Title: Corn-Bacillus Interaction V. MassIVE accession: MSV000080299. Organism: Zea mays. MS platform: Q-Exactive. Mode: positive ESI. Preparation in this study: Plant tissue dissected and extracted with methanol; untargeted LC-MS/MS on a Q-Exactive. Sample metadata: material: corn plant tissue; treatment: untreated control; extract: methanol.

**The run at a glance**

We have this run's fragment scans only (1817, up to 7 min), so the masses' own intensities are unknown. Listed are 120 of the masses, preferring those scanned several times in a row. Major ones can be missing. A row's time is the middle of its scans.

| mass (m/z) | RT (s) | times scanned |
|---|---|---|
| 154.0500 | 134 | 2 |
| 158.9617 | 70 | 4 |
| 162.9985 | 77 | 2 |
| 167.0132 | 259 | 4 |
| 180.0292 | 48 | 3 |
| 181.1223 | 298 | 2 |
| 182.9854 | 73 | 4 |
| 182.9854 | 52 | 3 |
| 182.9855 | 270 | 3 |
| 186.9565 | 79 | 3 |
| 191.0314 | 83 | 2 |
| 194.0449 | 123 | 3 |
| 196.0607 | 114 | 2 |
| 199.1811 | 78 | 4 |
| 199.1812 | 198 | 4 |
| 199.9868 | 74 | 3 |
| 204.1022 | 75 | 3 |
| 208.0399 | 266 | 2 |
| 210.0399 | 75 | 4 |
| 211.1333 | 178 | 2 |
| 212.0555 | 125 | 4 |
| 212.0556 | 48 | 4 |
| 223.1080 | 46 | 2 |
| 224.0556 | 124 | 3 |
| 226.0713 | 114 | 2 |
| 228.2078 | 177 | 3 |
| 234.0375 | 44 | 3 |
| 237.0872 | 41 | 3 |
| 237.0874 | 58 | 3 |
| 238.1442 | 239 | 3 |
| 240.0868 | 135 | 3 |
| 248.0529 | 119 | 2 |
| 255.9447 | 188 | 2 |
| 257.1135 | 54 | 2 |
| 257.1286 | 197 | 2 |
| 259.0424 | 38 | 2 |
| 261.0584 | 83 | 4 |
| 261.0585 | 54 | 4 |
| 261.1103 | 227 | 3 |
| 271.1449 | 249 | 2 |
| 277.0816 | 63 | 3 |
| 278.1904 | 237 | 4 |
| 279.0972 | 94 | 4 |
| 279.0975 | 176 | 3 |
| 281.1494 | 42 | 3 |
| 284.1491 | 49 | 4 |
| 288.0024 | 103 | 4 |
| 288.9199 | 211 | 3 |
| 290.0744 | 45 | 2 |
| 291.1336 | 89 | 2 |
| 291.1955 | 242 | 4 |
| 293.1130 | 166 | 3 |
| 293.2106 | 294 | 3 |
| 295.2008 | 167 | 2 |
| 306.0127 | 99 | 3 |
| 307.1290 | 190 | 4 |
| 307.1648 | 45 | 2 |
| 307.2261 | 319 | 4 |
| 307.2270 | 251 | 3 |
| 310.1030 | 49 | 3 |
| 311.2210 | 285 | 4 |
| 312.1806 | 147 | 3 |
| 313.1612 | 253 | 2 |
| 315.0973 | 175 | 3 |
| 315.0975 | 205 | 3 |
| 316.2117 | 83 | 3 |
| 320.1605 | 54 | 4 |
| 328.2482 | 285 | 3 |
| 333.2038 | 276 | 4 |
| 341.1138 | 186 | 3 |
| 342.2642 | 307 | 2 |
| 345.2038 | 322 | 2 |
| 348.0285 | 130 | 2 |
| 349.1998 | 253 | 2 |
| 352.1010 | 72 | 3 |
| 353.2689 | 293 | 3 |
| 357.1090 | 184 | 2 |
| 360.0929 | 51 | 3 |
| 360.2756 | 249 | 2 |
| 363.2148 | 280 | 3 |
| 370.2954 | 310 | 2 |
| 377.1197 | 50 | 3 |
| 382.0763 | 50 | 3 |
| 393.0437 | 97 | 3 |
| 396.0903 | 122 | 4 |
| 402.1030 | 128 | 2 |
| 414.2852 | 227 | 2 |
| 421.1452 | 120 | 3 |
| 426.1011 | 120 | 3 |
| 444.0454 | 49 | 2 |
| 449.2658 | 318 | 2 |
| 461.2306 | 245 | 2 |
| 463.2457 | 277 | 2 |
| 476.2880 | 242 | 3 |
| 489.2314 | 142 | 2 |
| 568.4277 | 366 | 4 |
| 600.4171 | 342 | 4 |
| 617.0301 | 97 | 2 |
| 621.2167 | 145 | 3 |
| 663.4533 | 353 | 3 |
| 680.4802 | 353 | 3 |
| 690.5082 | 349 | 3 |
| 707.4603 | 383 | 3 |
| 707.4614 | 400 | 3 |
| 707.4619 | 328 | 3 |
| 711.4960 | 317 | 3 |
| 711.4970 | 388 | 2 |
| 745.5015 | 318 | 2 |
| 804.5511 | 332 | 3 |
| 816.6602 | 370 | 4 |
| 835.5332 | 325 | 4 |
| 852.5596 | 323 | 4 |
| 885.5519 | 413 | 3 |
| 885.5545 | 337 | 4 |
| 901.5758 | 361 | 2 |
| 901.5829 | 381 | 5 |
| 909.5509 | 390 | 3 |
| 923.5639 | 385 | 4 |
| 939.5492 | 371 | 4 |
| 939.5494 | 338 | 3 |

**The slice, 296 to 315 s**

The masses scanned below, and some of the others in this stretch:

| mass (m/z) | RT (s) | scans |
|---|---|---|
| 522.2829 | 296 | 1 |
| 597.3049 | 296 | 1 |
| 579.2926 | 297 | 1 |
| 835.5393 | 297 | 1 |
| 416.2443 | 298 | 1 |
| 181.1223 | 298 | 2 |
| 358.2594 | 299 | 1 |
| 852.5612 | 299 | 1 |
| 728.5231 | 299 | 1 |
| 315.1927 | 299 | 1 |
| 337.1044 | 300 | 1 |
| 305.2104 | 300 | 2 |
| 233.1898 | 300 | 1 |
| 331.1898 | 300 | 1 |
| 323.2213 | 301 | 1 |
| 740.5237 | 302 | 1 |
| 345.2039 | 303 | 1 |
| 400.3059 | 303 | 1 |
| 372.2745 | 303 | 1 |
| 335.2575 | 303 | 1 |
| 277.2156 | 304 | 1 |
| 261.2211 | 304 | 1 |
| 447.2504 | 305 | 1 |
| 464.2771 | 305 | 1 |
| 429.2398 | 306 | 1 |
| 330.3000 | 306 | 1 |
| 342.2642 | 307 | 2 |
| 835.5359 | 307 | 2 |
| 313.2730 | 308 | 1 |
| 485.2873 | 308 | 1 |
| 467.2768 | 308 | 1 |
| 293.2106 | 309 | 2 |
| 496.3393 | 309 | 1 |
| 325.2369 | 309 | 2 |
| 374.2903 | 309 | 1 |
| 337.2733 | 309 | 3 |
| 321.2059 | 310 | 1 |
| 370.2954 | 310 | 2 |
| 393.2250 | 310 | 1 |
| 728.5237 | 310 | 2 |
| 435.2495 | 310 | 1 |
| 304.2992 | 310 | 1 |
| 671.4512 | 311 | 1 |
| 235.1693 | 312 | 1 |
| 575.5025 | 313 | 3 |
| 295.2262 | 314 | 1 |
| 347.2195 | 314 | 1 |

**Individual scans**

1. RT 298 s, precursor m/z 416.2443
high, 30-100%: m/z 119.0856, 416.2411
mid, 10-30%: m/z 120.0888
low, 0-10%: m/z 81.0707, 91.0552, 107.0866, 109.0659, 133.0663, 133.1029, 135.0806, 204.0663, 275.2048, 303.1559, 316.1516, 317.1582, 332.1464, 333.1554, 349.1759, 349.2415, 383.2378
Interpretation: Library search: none. No formula scored well. Low-mass fragments fit 135.0806 C9H11O+, 119.0856 C9H11+.

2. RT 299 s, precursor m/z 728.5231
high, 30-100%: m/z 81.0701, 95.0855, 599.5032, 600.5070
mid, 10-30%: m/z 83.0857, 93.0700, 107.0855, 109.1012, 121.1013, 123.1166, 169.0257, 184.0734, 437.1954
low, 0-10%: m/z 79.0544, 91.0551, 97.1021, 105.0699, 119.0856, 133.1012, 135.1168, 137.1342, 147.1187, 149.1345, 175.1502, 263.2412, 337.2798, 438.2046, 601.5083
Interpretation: [M+NH4]+ of C40H71O8P; probably CCCCCC=CCC=CCCCCCCCC(=O)OCC(COP(=O)(O)OC)OC(=O)CCCCCCCC=CCC=CCCCCC or a near isomer. Confidence 0.72.
Annotated peaks: m/z 79.0544 C6H7+ | m/z 81.0701 C6H9+ | m/z 83.0857 C6H11+ | m/z 91.0551 C7H7+ | m/z 93.0700 C7H9+ | m/z 95.0855 C7H11+ | m/z 97.1021 C7H13+ | m/z 105.0699 C8H9+ | m/z 107.0855 C8H11+ | m/z 109.1012 C8H13+ | m/z 119.0856 C9H11+ | m/z 121.1013 C9H13+ | m/z 123.1166 C9H15+ | m/z 133.1012 C10H13+ | m/z 135.1168 C10H15+ | m/z 169.0257 C4H10O5P+ | m/z 184.0734 C5H15NO4P+ | m/z 599.5032 C39H67O4+

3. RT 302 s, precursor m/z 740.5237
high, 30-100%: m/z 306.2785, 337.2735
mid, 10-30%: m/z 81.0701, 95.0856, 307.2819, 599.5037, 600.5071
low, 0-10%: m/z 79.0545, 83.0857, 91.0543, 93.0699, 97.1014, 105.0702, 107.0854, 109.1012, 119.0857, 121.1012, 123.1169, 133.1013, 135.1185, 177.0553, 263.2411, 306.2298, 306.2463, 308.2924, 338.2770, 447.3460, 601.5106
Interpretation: C41H75NO8P+; most likely C41H74NO8P as [M+H]+. No structure assigned. Confidence 0.98. Likely class: Glycerophospholipids.
Annotated peaks: m/z 79.0545 C6H7+ | m/z 81.0701 C6H9+ | m/z 83.0857 C6H11+ | m/z 93.0699 C7H9+ | m/z 95.0856 C7H11+ | m/z 107.0854 C8H11+ | m/z 109.1012 C8H13+ | m/z 121.1012 C9H13+ | m/z 123.1169 C9H15+ | m/z 133.1013 C10H13+ | m/z 306.2785 C20H36NO+ | m/z 337.2735 C21H37O3+ | m/z 599.5037 C39H67O4+ (C2H8NO4P lost)

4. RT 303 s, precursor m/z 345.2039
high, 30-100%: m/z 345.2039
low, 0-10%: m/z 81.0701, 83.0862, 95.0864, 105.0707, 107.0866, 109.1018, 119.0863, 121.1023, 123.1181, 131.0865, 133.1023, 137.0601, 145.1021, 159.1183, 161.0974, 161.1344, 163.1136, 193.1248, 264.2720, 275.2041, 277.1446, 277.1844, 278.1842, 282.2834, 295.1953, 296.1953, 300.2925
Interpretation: Tentative composition C19H30NaO4+.

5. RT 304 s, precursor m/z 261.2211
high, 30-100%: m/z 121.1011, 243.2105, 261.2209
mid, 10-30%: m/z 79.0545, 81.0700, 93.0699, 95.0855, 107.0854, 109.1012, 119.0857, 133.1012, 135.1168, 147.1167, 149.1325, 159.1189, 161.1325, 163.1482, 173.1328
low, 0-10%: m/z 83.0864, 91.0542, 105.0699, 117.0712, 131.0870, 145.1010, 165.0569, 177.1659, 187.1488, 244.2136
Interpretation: Ion formula C18H29O+; adduct and structure open. Confidence 1.00. Likely class: Fatty Acyls.
Annotated peaks: m/z 79.0545 C6H7+ (C12H22O lost) | m/z 81.0700 C6H9+ (C12H20O lost) | m/z 83.0864 C6H11+ (C12H18O lost) | m/z 91.0542 C7H7+ (C11H22O lost) | m/z 93.0699 C7H9+ (C11H20O lost) | m/z 95.0855 C7H11+ (C11H18O lost) | m/z 105.0699 C8H9+ (C10H20O lost) | m/z 107.0854 C8H11+ (C10H18O lost) | m/z 109.1012 C8H13+ (C10H16O lost) | m/z 119.0857 C9H11+ (C9H18O lost) | m/z 121.1011 C9H13+ (C9H16O lost) | m/z 133.1012 C10H13+ (C8H16O lost) | m/z 135.1168 C10H15+ (C8H14O lost) | m/z 145.1010 C11H13+ (C7H16O lost) | m/z 147.1167 C11H15+ (C7H14O lost) | m/z 149.1325 C11H17+ (C7H12O lost) | m/z 161.1325 C12H17+ (C6H12O lost) | m/z 163.1482 C12H19+ (C6H10O lost) | m/z 173.1328 C13H17+ (C5H12O lost) | m/z 187.1488 C14H19+ (C4H10O lost) | m/z 243.2105 C18H27+ (H2O lost) | m/z 261.2209 precursor

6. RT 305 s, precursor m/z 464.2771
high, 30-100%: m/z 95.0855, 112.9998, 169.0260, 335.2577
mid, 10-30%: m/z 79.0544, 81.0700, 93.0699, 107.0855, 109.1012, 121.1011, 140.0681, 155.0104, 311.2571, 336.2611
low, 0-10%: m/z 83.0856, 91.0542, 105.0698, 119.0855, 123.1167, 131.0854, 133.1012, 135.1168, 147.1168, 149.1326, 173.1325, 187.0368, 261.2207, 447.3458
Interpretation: C22H43NO7P+; most likely C22H39O7P as [M+NH4]+. No structure assigned. Confidence 0.96. Likely class: Glycerophospholipids.
Candidates for C22H39O7P [M+NH4]+, with the chance of each: 0.16 CCC=CCC=CCC=CCCCCCCCC(=O)OCC(O)COP(=O)(O)OC (in silico) | 0.03 CCC=CCC=CCC=CCCCCCCCC(=O)OC(CO)COP(=O)(O)OC (in silico) | 0.81 something else
Annotated peaks: m/z 79.0544 C6H7+ | m/z 81.0700 C6H9+ | m/z 83.0856 C6H11+ | m/z 91.0542 C7H7+ | m/z 93.0699 C7H9+ | m/z 95.0855 C7H11+ | m/z 105.0698 C8H9+ | m/z 107.0855 C8H11+ | m/z 109.1012 C8H13+ | m/z 112.9998 CH6O4P+ | m/z 119.0855 C9H11+ | m/z 121.1011 C9H13+ | m/z 123.1167 C9H15+ | m/z 131.0854 C10H11+ | m/z 133.1012 C10H13+ | m/z 135.1168 C10H15+ | m/z 147.1168 C11H15+ | m/z 149.1326 C11H17+ | m/z 155.0104 C3H8O5P+ | m/z 169.0260 C4H10O5P+ | m/z 173.1325 C13H17+ | m/z 187.0368 C4H12O6P+ | m/z 261.2207 C18H29O+ | m/z 311.2571 C19H35O3+ (C3H8NO4P lost) | m/z 335.2577 C21H35O3+

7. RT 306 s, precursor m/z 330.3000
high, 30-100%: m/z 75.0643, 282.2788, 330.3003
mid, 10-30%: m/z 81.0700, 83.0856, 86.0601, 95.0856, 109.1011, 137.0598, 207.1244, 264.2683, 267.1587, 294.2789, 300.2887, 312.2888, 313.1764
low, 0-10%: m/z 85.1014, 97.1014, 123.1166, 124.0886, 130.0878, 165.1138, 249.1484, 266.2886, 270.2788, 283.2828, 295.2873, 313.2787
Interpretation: Ion formula C19H40NO3+; adduct and structure open. Confidence 0.99.
Annotated peaks: m/z 81.0700 C6H9+ | m/z 83.0856 C6H11+ | m/z 85.1014 C6H13+ | m/z 86.0601 C4H8NO+ | m/z 95.0856 C7H11+ | m/z 97.1014 C7H13+ | m/z 109.1011 C8H13+ | m/z 123.1166 C9H15+ | m/z 264.2683 C18H34N+ | m/z 270.2788 C17H36NO+ (C2H4O2 lost) | m/z 282.2788 C18H36NO+ (CH4O2 lost) | m/z 294.2789 C19H36NO+ (2 H2O lost) | m/z 300.2887 C18H38NO2+ (CH2O lost) | m/z 312.2888 C19H38NO2+ (H2O lost) | m/z 330.3003 precursor

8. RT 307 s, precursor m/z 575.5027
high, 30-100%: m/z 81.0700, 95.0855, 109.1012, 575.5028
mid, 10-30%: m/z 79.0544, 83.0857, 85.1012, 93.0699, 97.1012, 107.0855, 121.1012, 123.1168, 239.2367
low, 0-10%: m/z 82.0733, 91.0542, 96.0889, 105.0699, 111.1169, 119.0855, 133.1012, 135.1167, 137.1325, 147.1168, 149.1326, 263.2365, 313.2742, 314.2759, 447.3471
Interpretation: Tentative composition C37H67O4+. A better scan would help confirm this. Confidence 0.77.
Annotated peaks: m/z 79.0544 C6H7+ | m/z 81.0700 C6H9+ | m/z 83.0857 C6H11+ | m/z 85.1012 C6H13+ | m/z 91.0542 C7H7+ | m/z 93.0699 C7H9+ | m/z 95.0855 C7H11+ | m/z 97.1012 C7H13+ | m/z 105.0699 C8H9+ | m/z 107.0855 C8H11+ | m/z 109.1012 C8H13+ | m/z 111.1169 C8H15+ | m/z 119.0855 C9H11+ | m/z 121.1012 C9H13+ | m/z 123.1168 C9H15+ | m/z 133.1012 C10H13+ | m/z 135.1167 C10H15+ | m/z 137.1325 C10H17+ | m/z 147.1168 C11H15+ | m/z 149.1326 C11H17+ | m/z 239.2367 C16H31O+ | m/z 263.2365 C18H31O+ | m/z 313.2742 C19H37O3+ | m/z 447.3471 C28H47O4+ (C9H20 lost) | m/z 575.5028 precursor

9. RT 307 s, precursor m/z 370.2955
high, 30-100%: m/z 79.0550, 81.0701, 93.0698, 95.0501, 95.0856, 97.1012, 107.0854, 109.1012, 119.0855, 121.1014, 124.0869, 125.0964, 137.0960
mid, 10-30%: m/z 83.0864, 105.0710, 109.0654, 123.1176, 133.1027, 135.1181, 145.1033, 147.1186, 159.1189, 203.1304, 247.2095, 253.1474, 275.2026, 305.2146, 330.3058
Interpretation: Ion formula C21H40NO4+; adduct and structure open. Confidence 0.93.
Annotated peaks: m/z 79.0550 C6H7+ | m/z 81.0701 C6H9+ | m/z 83.0864 C6H11+ | m/z 93.0698 C7H9+ | m/z 95.0501 C6H7O+ | m/z 95.0856 C7H11+ | m/z 97.1012 C7H13+ | m/z 107.0854 C8H11+ | m/z 109.0654 C7H9O+ | m/z 109.1012 C8H13+ | m/z 119.0855 C9H11+ | m/z 121.1014 C9H13+ | m/z 123.1176 C9H15+ | m/z 125.0964 C8H13O+ | m/z 137.0960 C9H13O+ | m/z 203.1304 C13H17NO+•

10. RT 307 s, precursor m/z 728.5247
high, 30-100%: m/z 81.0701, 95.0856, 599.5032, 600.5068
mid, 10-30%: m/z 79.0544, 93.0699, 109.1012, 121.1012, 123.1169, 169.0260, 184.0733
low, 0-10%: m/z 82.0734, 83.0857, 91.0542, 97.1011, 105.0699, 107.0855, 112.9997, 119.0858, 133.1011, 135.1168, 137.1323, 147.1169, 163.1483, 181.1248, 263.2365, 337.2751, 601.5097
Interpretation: [M+NH4]+ of C40H71O8P; probably CCCCCC=CCC=CCCCCCCCC(=O)OCC(COP(=O)(O)OC)OC(=O)CCCCCCCC=CCC=CCCCCC or a near isomer. Confidence 0.72.
Annotated peaks: m/z 79.0544 C6H7+ | m/z 81.0701 C6H9+ | m/z 83.0857 C6H11+ | m/z 91.0542 C7H7+ | m/z 93.0699 C7H9+ | m/z 95.0856 C7H11+ | m/z 97.1011 C7H13+ | m/z 105.0699 C8H9+ | m/z 107.0855 C8H11+ | m/z 109.1012 C8H13+ | m/z 112.9997 CH6O4P+ | m/z 119.0858 C9H11+ | m/z 121.1012 C9H13+ | m/z 123.1169 C9H15+ | m/z 133.1011 C10H13+ | m/z 135.1168 C10H15+ | m/z 137.1323 C10H17+ | m/z 147.1169 C11H15+ | m/z 163.1483 C12H19+ | m/z 169.0260 C4H10O5P+ | m/z 184.0733 C5H15NO4P+ | m/z 263.2365 C18H31O+ | m/z 337.2751 C21H37O3+ | m/z 599.5032 C39H67O4+

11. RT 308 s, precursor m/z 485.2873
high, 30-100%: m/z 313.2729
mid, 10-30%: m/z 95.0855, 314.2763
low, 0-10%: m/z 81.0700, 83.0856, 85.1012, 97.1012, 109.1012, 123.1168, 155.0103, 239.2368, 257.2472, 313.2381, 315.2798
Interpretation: Tentative: LPG 16:0 (C22H45O9P, [M+H]+). Branching and the place of the chain on the backbone are not determined. Belongs to lysophosphatidylglycerol.
Annotated peaks: m/z 109.1012 C8H13+ | m/z 155.0103 C3H8O5P+ | m/z 239.2368 C16H31O+ | m/z 257.2472 C16H33O2+ | m/z 313.2729 C19H37O3+ (C3H9O6P lost)

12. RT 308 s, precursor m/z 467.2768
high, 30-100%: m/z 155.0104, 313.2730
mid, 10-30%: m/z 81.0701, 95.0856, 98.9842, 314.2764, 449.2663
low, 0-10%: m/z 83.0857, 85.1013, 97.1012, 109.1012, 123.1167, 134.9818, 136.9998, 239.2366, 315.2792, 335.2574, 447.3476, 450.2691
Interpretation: Appears at about the same time as scan 11, and together they fit one molecule, C22H45O9P, as [M+H]+ there and [M+H-H2O]+ here. The ion is then C22H44O8P+.
Annotated peaks: m/z 81.0701 C6H9+ | m/z 83.0857 C6H11+ | m/z 85.1013 C6H13+ | m/z 95.0856 C7H11+ | m/z 97.1012 C7H13+ | m/z 98.9842 H4O4P+ | m/z 109.1012 C8H13+ | m/z 123.1167 C9H15+ | m/z 136.9998 C3H6O4P+ | m/z 155.0104 C3H8O5P+ | m/z 313.2730 C19H37O3+ (C3H7O5P lost) | m/z 335.2574 C21H35O3+ | m/z 449.2663 C22H42O7P+ (H2O lost)

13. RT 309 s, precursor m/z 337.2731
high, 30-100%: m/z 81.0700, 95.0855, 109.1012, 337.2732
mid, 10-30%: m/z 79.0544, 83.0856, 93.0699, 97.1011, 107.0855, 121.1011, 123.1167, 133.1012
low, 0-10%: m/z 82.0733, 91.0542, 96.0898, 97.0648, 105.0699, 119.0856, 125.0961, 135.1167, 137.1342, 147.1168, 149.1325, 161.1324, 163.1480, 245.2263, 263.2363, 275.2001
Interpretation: Tentatively the lipid MG 18:2 (C21H38O4, [M+H-H2O]+). Confidence 0.58.
Annotated peaks: m/z 79.0544 C6H7+ | m/z 81.0700 C6H9+ | m/z 83.0856 C6H11+ | m/z 91.0542 C7H7+ | m/z 93.0699 C7H9+ | m/z 95.0855 C7H11+ | m/z 97.0648 C6H9O+ | m/z 97.1011 C7H13+ | m/z 105.0699 C8H9+ | m/z 107.0855 C8H11+ | m/z 109.1012 C8H13+ | m/z 119.0856 C9H11+ | m/z 121.1011 C9H13+ | m/z 123.1167 C9H15+ | m/z 125.0961 C8H13O+ | m/z 133.1012 C10H13+ | m/z 135.1167 C10H15+ | m/z 147.1168 C11H15+ (C10H22O3 lost) | m/z 149.1325 C11H17+ (C10H20O3 lost) | m/z 161.1324 C12H17+ (C9H20O3 lost) | m/z 163.1480 C12H19+ (C9H18O3 lost) | m/z 245.2263 C18H29+ (C3H8O3 lost) | m/z 263.2363 C18H31O+ (C3H6O2 lost) | m/z 275.2001 C18H27O2+ | m/z 337.2732 precursor

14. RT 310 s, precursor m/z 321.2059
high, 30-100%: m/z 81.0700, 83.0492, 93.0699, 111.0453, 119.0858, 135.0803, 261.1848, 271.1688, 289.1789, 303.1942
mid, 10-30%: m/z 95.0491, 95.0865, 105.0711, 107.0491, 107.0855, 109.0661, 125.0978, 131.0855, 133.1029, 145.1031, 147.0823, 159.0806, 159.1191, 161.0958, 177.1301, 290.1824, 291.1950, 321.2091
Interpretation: Ion formula C19H29O4+; adduct and structure open. Confidence 1.00.
Annotated peaks: m/z 81.0700 C6H9+ | m/z 83.0492 C5H7O+ | m/z 93.0699 C7H9+ | m/z 95.0491 C6H7O+ | m/z 95.0865 C7H11+ | m/z 107.0491 C7H7O+ | m/z 107.0855 C8H11+ | m/z 119.0858 C9H11+ | m/z 131.0855 C10H11+ (C9H18O4 lost) | m/z 135.0803 C9H11O+ (C10H18O3 lost) | m/z 159.0806 C11H11O+ (C8H18O3 lost) | m/z 161.0958 C11H13O+ (C8H16O3 lost) | m/z 261.1848 C17H25O2+ (C2H4O2 lost) | m/z 271.1688 C18H23O2+ | m/z 289.1789 C18H25O3+ (CH4O lost) | m/z 291.1950 C18H27O3+ (CH2O lost) | m/z 303.1942 C19H27O3+ (H2O lost) | m/z 321.2091 precursor

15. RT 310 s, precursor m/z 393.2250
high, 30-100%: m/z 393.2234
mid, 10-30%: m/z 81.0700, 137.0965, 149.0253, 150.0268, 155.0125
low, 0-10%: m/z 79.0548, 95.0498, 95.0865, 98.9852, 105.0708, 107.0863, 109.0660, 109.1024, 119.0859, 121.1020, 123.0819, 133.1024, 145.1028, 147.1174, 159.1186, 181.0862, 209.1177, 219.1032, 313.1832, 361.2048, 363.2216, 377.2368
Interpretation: Tentative composition C20H34NaO6+.

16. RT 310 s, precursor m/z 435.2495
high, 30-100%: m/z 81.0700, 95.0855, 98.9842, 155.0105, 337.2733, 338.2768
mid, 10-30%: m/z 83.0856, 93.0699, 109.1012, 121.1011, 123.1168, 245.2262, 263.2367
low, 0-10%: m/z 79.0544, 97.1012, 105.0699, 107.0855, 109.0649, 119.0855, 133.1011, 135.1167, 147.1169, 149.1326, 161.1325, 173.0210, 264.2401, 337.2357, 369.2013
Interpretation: Tentatively the lipid LPA 18:2 (C21H39O7P, [M+H]+). Confidence 0.57.
Annotated peaks: m/z 79.0544 C6H7+ | m/z 81.0700 C6H9+ | m/z 83.0856 C6H11+ | m/z 93.0699 C7H9+ | m/z 95.0855 C7H11+ | m/z 97.1012 C7H13+ | m/z 98.9842 H4O4P+ | m/z 105.0699 C8H9+ | m/z 107.0855 C8H11+ | m/z 109.0649 C7H9O+ | m/z 109.1012 C8H13+ | m/z 119.0855 C9H11+ | m/z 121.1011 C9H13+ | m/z 123.1168 C9H15+ | m/z 133.1011 C10H13+ | m/z 135.1167 C10H15+ | m/z 147.1169 C11H15+ | m/z 149.1326 C11H17+ | m/z 155.0105 C3H8O5P+ | m/z 161.1325 C12H17+ | m/z 173.0210 C3H10O6P+ | m/z 245.2262 C18H29+ | m/z 263.2367 C18H31O+ (C3H9O6P lost) | m/z 337.2357 C20H33O4+ | m/z 337.2733 C21H37O3+ (H3PO4 lost)

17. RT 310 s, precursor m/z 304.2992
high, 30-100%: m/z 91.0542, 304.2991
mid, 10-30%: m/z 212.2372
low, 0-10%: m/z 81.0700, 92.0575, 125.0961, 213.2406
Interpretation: [M]+ of C21H38N; probably Benzododecinium, CCCCCCCCCCCC[N+](C)(C)Cc1ccccc1 or a near isomer. Confidence 0.80. Likely class: Benzene and substituted derivatives.
Annotated peaks: m/z 91.0542 C7H7+ | m/z 212.2372 C14H30N+ (C7H8 lost) | m/z 304.2991 precursor

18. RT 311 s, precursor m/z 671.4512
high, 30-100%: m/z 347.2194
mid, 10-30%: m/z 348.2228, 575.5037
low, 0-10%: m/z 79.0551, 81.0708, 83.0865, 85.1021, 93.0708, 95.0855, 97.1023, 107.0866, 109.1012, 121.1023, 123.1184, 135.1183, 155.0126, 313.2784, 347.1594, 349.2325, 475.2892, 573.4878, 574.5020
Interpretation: Tentative composition C38H64NaO8+. Another ion of the same compound would help confirm this. Confidence 0.80.
Annotated peaks: m/z 81.0708 C6H9+ | m/z 95.0855 C7H11+ | m/z 109.1012 C8H13+ | m/z 347.2194 C19H32NaO4+

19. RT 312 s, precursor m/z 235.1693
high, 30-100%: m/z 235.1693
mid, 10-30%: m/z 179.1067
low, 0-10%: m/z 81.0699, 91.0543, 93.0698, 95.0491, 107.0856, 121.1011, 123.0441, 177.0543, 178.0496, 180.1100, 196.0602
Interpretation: Likely 3,5-Ditert-butyl-4-hydroxybenzaldehyde, CC(C)(C)c1cc(C=O)cc(C(C)(C)C)c1O (C15H22O2, [M+H]+). Confidence 0.89.
Candidates for C15H22O2 [M+H]+, with the chance of each: 0.89 3,5-Ditert-butyl-4-hydroxybenzaldehyde, CC(C)(C)c1cc(C=O)cc(C(C)(C)C)c1O | 0.05 3,5-Di-tert-butylsalicylaldehyde, CC(C)(C)c1cc(C=O)c(O)c(C(C)(C)C)c1 | 0.06 something else
Annotated peaks: m/z 123.0441 C7H7O2+ (C8H16 lost) | m/z 179.1067 C11H15O2+ (*c1cc(C=O)cc(C(C)(C)C)c1O) | m/z 235.1693 precursor

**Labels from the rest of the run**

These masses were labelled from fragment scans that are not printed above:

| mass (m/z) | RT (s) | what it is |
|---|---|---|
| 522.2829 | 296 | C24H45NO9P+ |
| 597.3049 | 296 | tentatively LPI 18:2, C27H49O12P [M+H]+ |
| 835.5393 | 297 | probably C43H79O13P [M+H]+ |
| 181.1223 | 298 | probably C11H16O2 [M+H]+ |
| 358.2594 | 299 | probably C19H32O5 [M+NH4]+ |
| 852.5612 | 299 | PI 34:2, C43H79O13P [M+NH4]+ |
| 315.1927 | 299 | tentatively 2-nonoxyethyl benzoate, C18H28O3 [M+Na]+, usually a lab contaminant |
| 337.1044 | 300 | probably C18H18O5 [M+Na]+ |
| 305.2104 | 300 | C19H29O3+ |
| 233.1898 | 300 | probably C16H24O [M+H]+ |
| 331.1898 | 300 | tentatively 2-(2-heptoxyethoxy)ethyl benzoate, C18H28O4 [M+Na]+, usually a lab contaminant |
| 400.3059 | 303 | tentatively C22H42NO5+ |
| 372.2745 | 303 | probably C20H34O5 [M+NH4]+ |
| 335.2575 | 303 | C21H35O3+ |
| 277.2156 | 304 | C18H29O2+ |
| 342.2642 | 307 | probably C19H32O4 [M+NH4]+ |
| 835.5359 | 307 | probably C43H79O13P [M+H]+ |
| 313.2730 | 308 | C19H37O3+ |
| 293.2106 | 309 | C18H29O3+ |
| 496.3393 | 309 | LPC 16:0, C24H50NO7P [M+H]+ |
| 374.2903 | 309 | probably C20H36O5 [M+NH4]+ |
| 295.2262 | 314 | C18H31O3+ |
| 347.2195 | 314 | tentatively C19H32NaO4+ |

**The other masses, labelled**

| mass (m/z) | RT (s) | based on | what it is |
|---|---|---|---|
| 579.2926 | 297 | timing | probably [M+H-H2O]+ of the molecule that gives 597.3049 (tentatively LPI 18:2) |
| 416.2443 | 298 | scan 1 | unknown |
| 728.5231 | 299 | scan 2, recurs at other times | likely CCCCCC=CCC=CCCCCCCCC(=O)OCC(COP(=O)(O)OC)OC(=O)CCCCCCCC=CCC=CCCCCC or an isomer, C40H71O8P [M+NH4]+ (perhaps background, or a peak's tail) |
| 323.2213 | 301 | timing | probably [M+H-H2O]+ of the molecule that gives 358.2594 (C19H32O5) |
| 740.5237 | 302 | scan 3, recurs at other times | probably C41H74NO8P [M+H]+ (perhaps background, or a peak's tail) |
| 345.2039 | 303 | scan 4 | tentatively C19H30NaO4+ |
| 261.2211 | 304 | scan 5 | C18H29O+ |
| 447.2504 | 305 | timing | probably [M+H]+ of the molecule that gives 464.2771 (C22H39O7P) |
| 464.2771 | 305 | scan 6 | probably C22H39O7P [M+NH4]+ |
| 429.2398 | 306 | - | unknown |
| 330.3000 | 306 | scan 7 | C19H40NO3+ |
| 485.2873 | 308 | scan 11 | tentatively LPG 16:0 or an isomer, C22H45O9P [M+H]+ |
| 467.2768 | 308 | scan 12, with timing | probably [M+H-H2O]+ of the molecule that gives 485.2873 (tentatively LPG 16:0 or an isomer) |
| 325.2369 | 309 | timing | probably [M+H]+ of the molecule that gives 342.2642 (C19H32O4) |
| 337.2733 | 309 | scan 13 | tentatively MG 18:2, C21H38O4 [M+H-H2O]+ |
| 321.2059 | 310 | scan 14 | C19H29O4+ |
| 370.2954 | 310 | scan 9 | C21H40NO4+ |
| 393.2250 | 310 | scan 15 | tentatively C20H34NaO6+ |
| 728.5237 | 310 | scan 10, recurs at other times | likely CCCCCC=CCC=CCCCCCCCC(=O)OCC(COP(=O)(O)OC)OC(=O)CCCCCCCC=CCC=CCCCCC or an isomer, C40H71O8P [M+NH4]+ (perhaps background, or a peak's tail) |
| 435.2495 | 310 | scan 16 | tentatively LPA 18:2, C21H39O7P [M+H]+ |
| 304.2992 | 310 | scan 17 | likely Benzododecinium or an isomer, C21H38N [M]+, usually a lab contaminant |
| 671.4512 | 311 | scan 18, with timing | probably [2M+Na]+ of the molecule that gives 342.2642 (C19H32O4) |
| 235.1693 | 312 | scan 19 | likely 3,5-Ditert-butyl-4-hydroxybenzaldehyde, C15H22O2 [M+H]+, usually a lab contaminant |
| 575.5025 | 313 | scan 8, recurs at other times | tentatively C37H67O4+ (perhaps background, or a peak's tail) |

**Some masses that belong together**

- At 296 s, 2 masses probably come from one molecule, tentatively LPI 18:2 (C27H49O12P): 597.3049 [M+H]+ and 579.2926 [M+H-H2O]+.
- At 299 s, 2 masses probably come from one molecule, C19H32O5: 358.2594 [M+NH4]+ and 323.2213 [M+H-H2O]+.
- At 305 s, 2 masses probably come from one molecule, C22H39O7P: 464.2771 [M+NH4]+ and 447.2504 [M+H]+.
- At 307 s, 3 masses probably come from one molecule, C19H32O4: 342.2642 [M+NH4]+, 325.2369 [M+H]+ and 671.4512 [2M+Na]+.
- At 308 s, 2 masses probably come from one molecule, tentatively LPG 16:0 or an isomer (C22H45O9P): 485.2873 [M+H]+ and 467.2768 [M+H-H2O]+.